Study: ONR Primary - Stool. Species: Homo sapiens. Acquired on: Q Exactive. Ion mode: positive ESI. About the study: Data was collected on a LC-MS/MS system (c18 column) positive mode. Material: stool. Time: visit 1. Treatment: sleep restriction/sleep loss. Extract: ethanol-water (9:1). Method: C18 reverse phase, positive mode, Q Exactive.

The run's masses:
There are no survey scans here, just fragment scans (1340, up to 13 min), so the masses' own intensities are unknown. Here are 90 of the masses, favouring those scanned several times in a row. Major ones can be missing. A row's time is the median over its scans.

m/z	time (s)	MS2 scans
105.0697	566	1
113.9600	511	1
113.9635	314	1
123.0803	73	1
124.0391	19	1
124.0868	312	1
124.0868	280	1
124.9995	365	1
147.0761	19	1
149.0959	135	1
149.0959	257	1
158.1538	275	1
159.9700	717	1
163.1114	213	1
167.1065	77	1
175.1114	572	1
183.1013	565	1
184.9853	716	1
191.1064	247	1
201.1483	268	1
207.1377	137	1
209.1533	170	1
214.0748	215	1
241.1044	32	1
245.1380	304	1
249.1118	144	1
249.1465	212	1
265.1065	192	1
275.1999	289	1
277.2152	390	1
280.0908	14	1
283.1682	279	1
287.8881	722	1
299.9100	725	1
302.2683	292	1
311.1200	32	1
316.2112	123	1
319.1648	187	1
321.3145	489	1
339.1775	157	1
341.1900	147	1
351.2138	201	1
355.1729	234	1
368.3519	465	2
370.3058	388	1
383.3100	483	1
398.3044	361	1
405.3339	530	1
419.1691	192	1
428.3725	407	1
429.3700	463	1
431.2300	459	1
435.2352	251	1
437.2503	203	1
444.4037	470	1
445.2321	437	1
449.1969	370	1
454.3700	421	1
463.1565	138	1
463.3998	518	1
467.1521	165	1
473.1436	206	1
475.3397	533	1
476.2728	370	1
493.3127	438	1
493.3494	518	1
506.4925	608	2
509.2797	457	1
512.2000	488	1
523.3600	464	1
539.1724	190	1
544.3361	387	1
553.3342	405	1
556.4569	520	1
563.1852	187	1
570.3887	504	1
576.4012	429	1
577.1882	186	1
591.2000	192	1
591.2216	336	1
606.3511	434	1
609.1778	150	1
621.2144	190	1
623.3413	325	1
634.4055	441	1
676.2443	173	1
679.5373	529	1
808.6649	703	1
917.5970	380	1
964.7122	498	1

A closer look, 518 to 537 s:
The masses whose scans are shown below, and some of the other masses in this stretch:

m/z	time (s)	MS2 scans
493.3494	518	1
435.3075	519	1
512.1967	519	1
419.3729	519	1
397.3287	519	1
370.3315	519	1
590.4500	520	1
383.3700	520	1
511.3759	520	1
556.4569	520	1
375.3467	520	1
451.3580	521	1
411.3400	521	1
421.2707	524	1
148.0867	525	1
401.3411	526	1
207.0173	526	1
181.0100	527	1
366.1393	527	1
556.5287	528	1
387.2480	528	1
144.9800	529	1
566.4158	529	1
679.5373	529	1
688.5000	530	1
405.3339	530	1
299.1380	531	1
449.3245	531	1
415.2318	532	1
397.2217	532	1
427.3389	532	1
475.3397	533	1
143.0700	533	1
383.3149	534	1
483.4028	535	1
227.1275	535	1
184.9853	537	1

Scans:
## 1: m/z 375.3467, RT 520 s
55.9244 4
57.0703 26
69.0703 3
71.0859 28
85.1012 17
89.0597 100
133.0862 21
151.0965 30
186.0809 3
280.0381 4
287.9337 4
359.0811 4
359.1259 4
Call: Tentatively 1-[2-[2-(2-butoxyethoxy)ethoxy]ethoxy]dodecane, CCCCCCCCCCCCOCCOCCOCCOCCCC or a related isomer (C22H46O4, [M+H]+). Class: Organooxygen compounds.
Peak assignments: 57.0703 C4H9+ | 71.0859 C5H11+ | 85.1012 C6H13+ | 151.0965 C6H15O4+

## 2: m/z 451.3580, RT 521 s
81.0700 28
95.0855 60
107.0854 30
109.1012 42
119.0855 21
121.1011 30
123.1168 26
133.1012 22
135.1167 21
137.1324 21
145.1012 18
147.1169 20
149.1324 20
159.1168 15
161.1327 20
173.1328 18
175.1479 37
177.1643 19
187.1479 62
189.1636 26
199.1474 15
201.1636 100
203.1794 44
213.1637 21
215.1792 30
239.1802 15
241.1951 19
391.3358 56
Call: Ion formula C31H47O2+; adduct and structure open. Class: Prenol lipids.
Peak assignments: 81.0700 C6H9+ | 95.0855 C7H11+ | 107.0854 C8H11+ | 109.1012 C8H13+ | 119.0855 C9H11+ | 121.1011 C9H13+ | 123.1168 C9H15+ | 133.1012 C10H13+ | 135.1167 C10H15+ | 137.1324 C10H17+ | 145.1012 C11H13+ | 147.1169 C11H15+ | 149.1324 C11H17+ | 159.1168 C12H15+ | 161.1327 C12H17+ | 173.1328 C13H17+ | 175.1479 C13H19+ | 177.1643 C13H21+ | 187.1479 C14H19+ | 189.1636 C14H21+ | 199.1474 C15H19+ | 201.1636 C15H21+ | 203.1794 C15H23+ | 213.1637 C16H21+ | 215.1792 C16H23+ | 239.1802 C18H23+ | 241.1951 C18H25+ | 391.3358 C29H43+ loss of C2H4O2

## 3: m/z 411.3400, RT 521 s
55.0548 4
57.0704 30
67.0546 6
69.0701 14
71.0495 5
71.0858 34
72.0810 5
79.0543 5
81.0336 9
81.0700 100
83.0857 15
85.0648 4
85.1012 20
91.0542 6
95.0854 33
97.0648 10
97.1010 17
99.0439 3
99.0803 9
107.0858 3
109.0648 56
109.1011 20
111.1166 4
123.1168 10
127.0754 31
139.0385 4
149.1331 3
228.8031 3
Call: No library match. Candidate ion formulas, none certain: C24H47N2OS+, score 0.10. Small ions: 127.0754 C7H11O2+, 123.1168 C9H15+, 109.1011 C8H13+, 109.0648 C7H9O+, 99.0803 C6H11O+, 97.1010 C7H13+, 97.0648 C6H9O+, 95.0854 C7H11+, 91.0542 C7H7+, 85.1012 C6H13+, 83.0857 C6H11+, 81.0700 C6H9+, 81.0336 C5H5O+, 71.0858 C5H11+, 69.0701 C5H9+, 67.0546 C5H7+, 57.0704 C4H9+.

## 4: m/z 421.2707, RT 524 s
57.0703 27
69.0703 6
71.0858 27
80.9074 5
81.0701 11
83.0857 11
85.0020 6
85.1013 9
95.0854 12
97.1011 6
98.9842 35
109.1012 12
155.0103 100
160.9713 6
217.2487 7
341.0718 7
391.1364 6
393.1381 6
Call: Best ion formula, uncertain: C21H42O6P+.
Peak assignments: 57.0703 C4H9+ | 69.0703 C5H9+ | 71.0858 C5H11+ | 81.0701 C6H9+ | 83.0857 C6H11+ | 85.1013 C6H13+ | 95.0854 C7H11+ | 97.1011 C7H13+ | 98.9842 H4O4P+ | 109.1012 C8H13+ | 155.0103 C3H8O5P+
Ranked candidates for C21H41O6P [M+H]+: CPA(18:0/0:0), CCCCCCCCCCCCCCCCCC(=O)OCC1COP(=O)(O)O1, p=24% | none of these, p=76%

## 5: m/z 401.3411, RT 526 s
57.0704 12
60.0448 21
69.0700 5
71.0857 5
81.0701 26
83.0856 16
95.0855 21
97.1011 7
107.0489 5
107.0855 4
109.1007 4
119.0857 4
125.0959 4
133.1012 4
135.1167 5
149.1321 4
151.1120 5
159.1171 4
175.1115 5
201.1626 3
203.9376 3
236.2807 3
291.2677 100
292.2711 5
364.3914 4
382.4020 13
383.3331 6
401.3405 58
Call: Ion formula C27H45O2+; adduct and structure open. Class: Steroids and steroid derivatives.
Peak assignments: 57.0704 C4H9+ | 69.0700 C5H9+ | 71.0857 C5H11+ | 81.0701 C6H9+ | 83.0856 C6H11+ | 95.0855 C7H11+ | 97.1011 C7H13+ | 107.0489 C7H7O+ | 109.1007 C8H13+ | 119.0857 C9H11+ | 133.1012 C10H13+ | 135.1167 C10H15+ | 151.1120 C10H15O+ | 159.1171 C12H15+ | 175.1115 C12H15O+ | 291.2677 C20H35O+ loss of C7H10O | 401.3405 C27H45O2+ precursor

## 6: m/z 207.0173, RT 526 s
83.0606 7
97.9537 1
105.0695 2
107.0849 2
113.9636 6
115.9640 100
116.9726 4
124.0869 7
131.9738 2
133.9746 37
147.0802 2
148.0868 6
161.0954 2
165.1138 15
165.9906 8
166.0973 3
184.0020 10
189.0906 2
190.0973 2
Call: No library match. Formula: undetermined. Small ions: 83.0606 C4H7N2+.

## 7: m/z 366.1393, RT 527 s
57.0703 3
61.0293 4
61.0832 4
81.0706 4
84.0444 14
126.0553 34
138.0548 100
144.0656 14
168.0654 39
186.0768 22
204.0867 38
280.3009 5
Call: C14H24NO10+; most likely C14H25NO11 as [M+H-H2O]+. No structure assigned. Class: Organooxygen compounds.
Peak assignments: 84.0444 C4H6NO+ | 126.0553 C6H8NO2+ | 138.0548 C7H8NO2+ | 144.0656 C6H10NO3+ | 168.0654 C8H10NO3+ loss of C6H14O7 | 186.0768 C8H12NO4+ loss of C6H12O6 | 204.0867 C8H14NO5+ loss of C6H10O5
Ranked candidates for C14H25NO11 [M+H-H2O]+: Glycan Lacto-N-biose, CC(=O)NC1C(O)OC(CO)C(O)C1OC1OC(CO)C(O)C(O)C1O, p=6% | Gal.beta.1-4GlcNAc, CC(=O)NC1C(O)OC(CO)C(OC2OC(CO)C(O)C(O)C2O)C1O, p=4% | none of these, p=90%

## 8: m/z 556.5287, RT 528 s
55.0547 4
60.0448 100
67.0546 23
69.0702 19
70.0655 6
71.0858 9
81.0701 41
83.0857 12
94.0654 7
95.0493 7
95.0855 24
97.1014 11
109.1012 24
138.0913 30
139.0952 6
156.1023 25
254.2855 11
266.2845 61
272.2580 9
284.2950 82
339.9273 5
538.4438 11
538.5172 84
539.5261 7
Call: C34H70NO4+; most likely C34H69NO4 as [M+H]+. No structure assigned.
Peak assignments: 55.0547 C4H7+ | 60.0448 C2H6NO+ | 67.0546 C5H7+ | 69.0702 C5H9+ | 70.0655 C4H8N+ | 71.0858 C5H11+ | 81.0701 C6H9+ | 83.0857 C6H11+ | 94.0654 C6H8N+ | 95.0493 C6H7O+ | 95.0855 C7H11+ | 97.1014 C7H13+ | 109.1012 C8H13+ | 138.0913 C8H12NO+ | 156.1023 C8H14NO2+ | 266.2845 C18H36N+ | 272.2580 C16H34NO2+ | 284.2950 C18H38NO+ | 538.5172 C34H68NO3+ loss of H2O

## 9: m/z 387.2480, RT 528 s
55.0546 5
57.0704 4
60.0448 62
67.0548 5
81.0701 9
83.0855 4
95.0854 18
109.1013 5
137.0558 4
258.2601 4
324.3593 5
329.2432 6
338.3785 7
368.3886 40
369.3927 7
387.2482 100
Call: C19H35N2O6+; most likely C19H34N2O6 as [M+H]+. No structure assigned.
Peak assignments: 55.0546 C4H7+ | 57.0704 C4H9+ | 60.0448 C2H6NO+ | 67.0548 C5H7+ | 81.0701 C6H9+ | 83.0855 C6H11+ | 95.0854 C7H11+ | 109.1013 C8H13+ | 137.0558 C3H9N2O4+ | 329.2432 C17H33N2O4+ loss of C2H2O2 | 387.2482 C19H35N2O6+ precursor
Ranked candidates for C19H34N2O6 [M+H]+: CCCCCCC(=O)NC(CO)C(=O)NC(CC(C)C)C(=O)C1(CO)CO1, p=29% | CCCCCCCCCC(=O)NC(CO)C(=O)NCC(=O)C(C)(C)C(=O)O, p=6% | none of these, p=65%

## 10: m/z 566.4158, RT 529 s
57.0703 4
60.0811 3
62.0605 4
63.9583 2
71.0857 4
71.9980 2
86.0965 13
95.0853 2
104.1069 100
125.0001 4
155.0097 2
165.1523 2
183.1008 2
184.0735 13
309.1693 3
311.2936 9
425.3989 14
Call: Ion formula C29H61NO7P+; adduct and structure open. Class: Glycerophospholipids.
Peak assignments: 57.0703 C4H9+ | 62.0605 C2H8NO+ | 86.0965 C5H12N+ | 104.1069 C5H14NO+ | 184.0735 C5H15NO4P+ | 311.2936 C20H39O2+ | 425.3989 C27H53O3+ loss of C2H8NO4P

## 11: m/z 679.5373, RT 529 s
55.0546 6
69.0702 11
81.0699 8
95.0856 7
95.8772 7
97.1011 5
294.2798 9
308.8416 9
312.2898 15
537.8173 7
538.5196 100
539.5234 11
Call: C36H76N2O7P+; most likely C36H75N2O7P as [M+H]+. No structure assigned.
Peak assignments: 55.0546 C4H7+ | 69.0702 C5H9+ | 81.0699 C6H9+ | 95.0856 C7H11+ | 97.1011 C7H13+ | 294.2798 C19H36NO+ | 312.2898 C19H38NO2+ | 538.5196 C34H68NO3+ loss of C2H8NO4P

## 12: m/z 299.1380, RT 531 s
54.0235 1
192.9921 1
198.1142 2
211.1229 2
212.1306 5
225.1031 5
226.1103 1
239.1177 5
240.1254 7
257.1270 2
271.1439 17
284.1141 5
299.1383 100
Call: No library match. Candidate ion formulas, none certain: C17H19N2O3+, score 0.82. The first would be C17H18N2O3 as [M+H]+. If C17H19N2O3+: peaks explained: 271.1439 C16H19N2O2+, 239.1177 C15H15N2O+, 225.1031 C14H13N2O+, 211.1229 C14H15N2+. Mass differences fit CO to 271.1439, C2H2O to 257.1270, C2H4O2 to 239.1177.

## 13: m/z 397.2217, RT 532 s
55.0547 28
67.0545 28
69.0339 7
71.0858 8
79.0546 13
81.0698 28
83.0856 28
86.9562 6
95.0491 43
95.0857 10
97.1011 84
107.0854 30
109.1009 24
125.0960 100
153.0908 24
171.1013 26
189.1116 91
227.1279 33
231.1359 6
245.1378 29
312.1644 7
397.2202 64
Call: Ion formula C21H33O7+; adduct and structure open. Another ion of the same compound would help confirm this.
Peak assignments: 55.0547 C4H7+ | 67.0545 C5H7+ | 69.0339 C4H5O+ | 71.0858 C5H11+ | 79.0546 C6H7+ | 81.0698 C6H9+ | 83.0856 C6H11+ | 95.0491 C6H7O+ | 95.0857 C7H11+ | 97.1011 C7H13+ | 107.0854 C8H11+ | 109.1009 C8H13+ | 125.0960 C8H13O+ | 153.0908 C9H13O2+ | 171.1013 C9H15O3+ | 189.1116 C9H17O4+ | 227.1279 C12H19O4+ loss of C9H14O3 | 245.1378 C12H21O5+ loss of C9H12O2 | 397.2202 C21H33O7+ precursor

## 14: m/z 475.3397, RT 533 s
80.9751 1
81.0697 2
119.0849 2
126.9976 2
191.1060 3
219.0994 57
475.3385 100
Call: Best ion formula, uncertain: C27H48NaO5+.
Peak assignments: 81.0697 C6H9+ | 191.1060 C12H15O2+ | 219.0994 C11H16NaO3+ | 475.3385 C27H48NaO5+ precursor

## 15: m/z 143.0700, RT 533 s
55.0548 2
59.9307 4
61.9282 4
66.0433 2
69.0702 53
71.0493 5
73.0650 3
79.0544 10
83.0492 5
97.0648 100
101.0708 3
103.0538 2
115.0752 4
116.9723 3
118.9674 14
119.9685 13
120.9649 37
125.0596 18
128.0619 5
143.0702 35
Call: Ion formula C7H11O3+; adduct and structure open.
Peak assignments: 69.0702 C5H9+ loss of C2H2O3 | 71.0493 C4H7O+ loss of C3H4O2 | 79.0544 C6H7+ loss of CH2O2 + H2O | 83.0492 C5H7O+ loss of C2H4O2 | 97.0648 C6H9O+ loss of CH2O2 | 115.0752 C6H11O2+ loss of CO | 125.0596 C7H9O2+ loss of H2O | 143.0702 C7H11O3+ precursor

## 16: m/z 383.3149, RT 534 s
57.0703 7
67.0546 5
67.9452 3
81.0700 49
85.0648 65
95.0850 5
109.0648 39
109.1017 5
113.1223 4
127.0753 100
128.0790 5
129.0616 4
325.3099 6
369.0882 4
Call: C23H43O4+; most likely C23H42O4 as [M+H]+. No structure assigned.
Peak assignments: 57.0703 C4H9+ | 67.0546 C5H7+ | 81.0700 C6H9+ | 85.0648 C5H9O+ | 95.0850 C7H11+ | 109.0648 C7H9O+ | 109.1017 C8H13+ | 127.0753 C7H11O2+ | 325.3099 C21H41O2+ loss of C2H2O2

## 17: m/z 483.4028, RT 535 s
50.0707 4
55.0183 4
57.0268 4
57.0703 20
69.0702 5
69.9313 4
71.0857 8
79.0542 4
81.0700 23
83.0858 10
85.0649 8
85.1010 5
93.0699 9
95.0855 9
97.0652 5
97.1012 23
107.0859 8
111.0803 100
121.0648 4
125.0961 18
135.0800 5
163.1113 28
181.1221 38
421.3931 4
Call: C29H55O5+; most likely C29H54O5 as [M+H]+. No structure assigned.
Peak assignments: 57.0703 C4H9+ | 69.0702 C5H9+ | 71.0857 C5H11+ | 81.0700 C6H9+ | 83.0858 C6H11+ | 85.0649 C5H9O+ | 85.1010 C6H13+ | 93.0699 C7H9+ | 95.0855 C7H11+ | 97.0652 C6H9O+ | 97.1012 C7H13+ | 107.0859 C8H11+ | 111.0803 C7H11O+ | 121.0648 C8H9O+ | 125.0961 C8H13O+ | 135.0800 C9H11O+ | 163.1113 C11H15O+ | 181.1221 C11H17O2+

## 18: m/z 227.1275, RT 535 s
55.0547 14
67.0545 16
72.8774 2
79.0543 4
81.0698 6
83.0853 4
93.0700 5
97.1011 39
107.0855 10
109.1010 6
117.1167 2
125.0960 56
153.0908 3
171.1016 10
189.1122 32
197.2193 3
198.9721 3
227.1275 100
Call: Ion formula C12H19O4+; adduct and structure open.
Peak assignments: 55.0547 C4H7+ loss of C8H12O4 | 67.0545 C5H7+ loss of C7H12O4 | 79.0543 C6H7+ loss of C6H12O4 | 81.0698 C6H9+ loss of C6H10O4 | 83.0853 C6H11+ loss of C6H8O4 | 93.0700 C7H9+ loss of C5H10O4 | 97.1011 C7H13+ loss of C5H6O4 | 107.0855 C8H11+ loss of C4H8O4 | 109.1010 C8H13+ loss of C4H6O4 | 125.0960 C8H13O+ loss of C4H6O3 | 153.0908 C9H13O2+ loss of C3H6O2 | 171.1016 C9H15O3+ loss of C3H4O | 189.1122 C9H17O4+ loss of C3H2 | 227.1275 C12H19O4+ precursor

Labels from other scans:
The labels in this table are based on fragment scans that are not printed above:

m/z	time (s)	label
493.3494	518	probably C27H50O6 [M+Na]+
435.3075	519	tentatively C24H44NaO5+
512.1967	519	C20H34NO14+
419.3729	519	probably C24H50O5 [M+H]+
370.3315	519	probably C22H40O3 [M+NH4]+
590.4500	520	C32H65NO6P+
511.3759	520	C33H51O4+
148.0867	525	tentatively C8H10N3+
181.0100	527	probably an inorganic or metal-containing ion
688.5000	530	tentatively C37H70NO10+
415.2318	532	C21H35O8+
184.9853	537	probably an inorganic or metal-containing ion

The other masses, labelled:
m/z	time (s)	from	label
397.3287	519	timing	probably [M+Na]+ of the molecule that gives 375.3467 (C22H46O4), usually a lab contaminant
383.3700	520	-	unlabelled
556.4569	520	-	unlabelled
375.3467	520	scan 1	tentatively 1-[2-[2-(2-butoxyethoxy)ethoxy]ethoxy]dodecane or an isomer, C22H46O4 [M+H]+, usually a lab contaminant
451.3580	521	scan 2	C31H47O2+
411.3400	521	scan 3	unlabelled
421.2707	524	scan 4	tentatively C21H42O6P+
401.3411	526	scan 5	C27H45O2+
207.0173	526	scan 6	unlabelled
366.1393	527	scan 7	probably C14H25NO11 [M+H-H2O]+
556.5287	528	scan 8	probably C34H69NO4 [M+H]+
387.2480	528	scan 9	probably C19H34N2O6 [M+H]+
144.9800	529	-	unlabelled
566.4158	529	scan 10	C29H61NO7P+
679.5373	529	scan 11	probably C36H75N2O7P [M+H]+
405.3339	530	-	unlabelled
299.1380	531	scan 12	unlabelled
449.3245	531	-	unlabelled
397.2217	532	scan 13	probably C21H33O7+
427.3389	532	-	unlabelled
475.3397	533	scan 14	tentatively C27H48NaO5+
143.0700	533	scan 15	C7H11O3+
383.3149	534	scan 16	probably C23H42O4 [M+H]+
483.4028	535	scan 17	probably C29H54O5 [M+H]+
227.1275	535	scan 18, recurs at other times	C12H19O4+ (perhaps background, or a peak's tail)

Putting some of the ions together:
- At 520 s, 2 masses probably come from one molecule, tentatively 1-[2-[2-(2-butoxyethoxy)ethoxy]ethoxy]dodecane or an isomer (C22H46O4), usually a lab contaminant: 375.3467 [M+H]+ and 397.3287 [M+Na]+.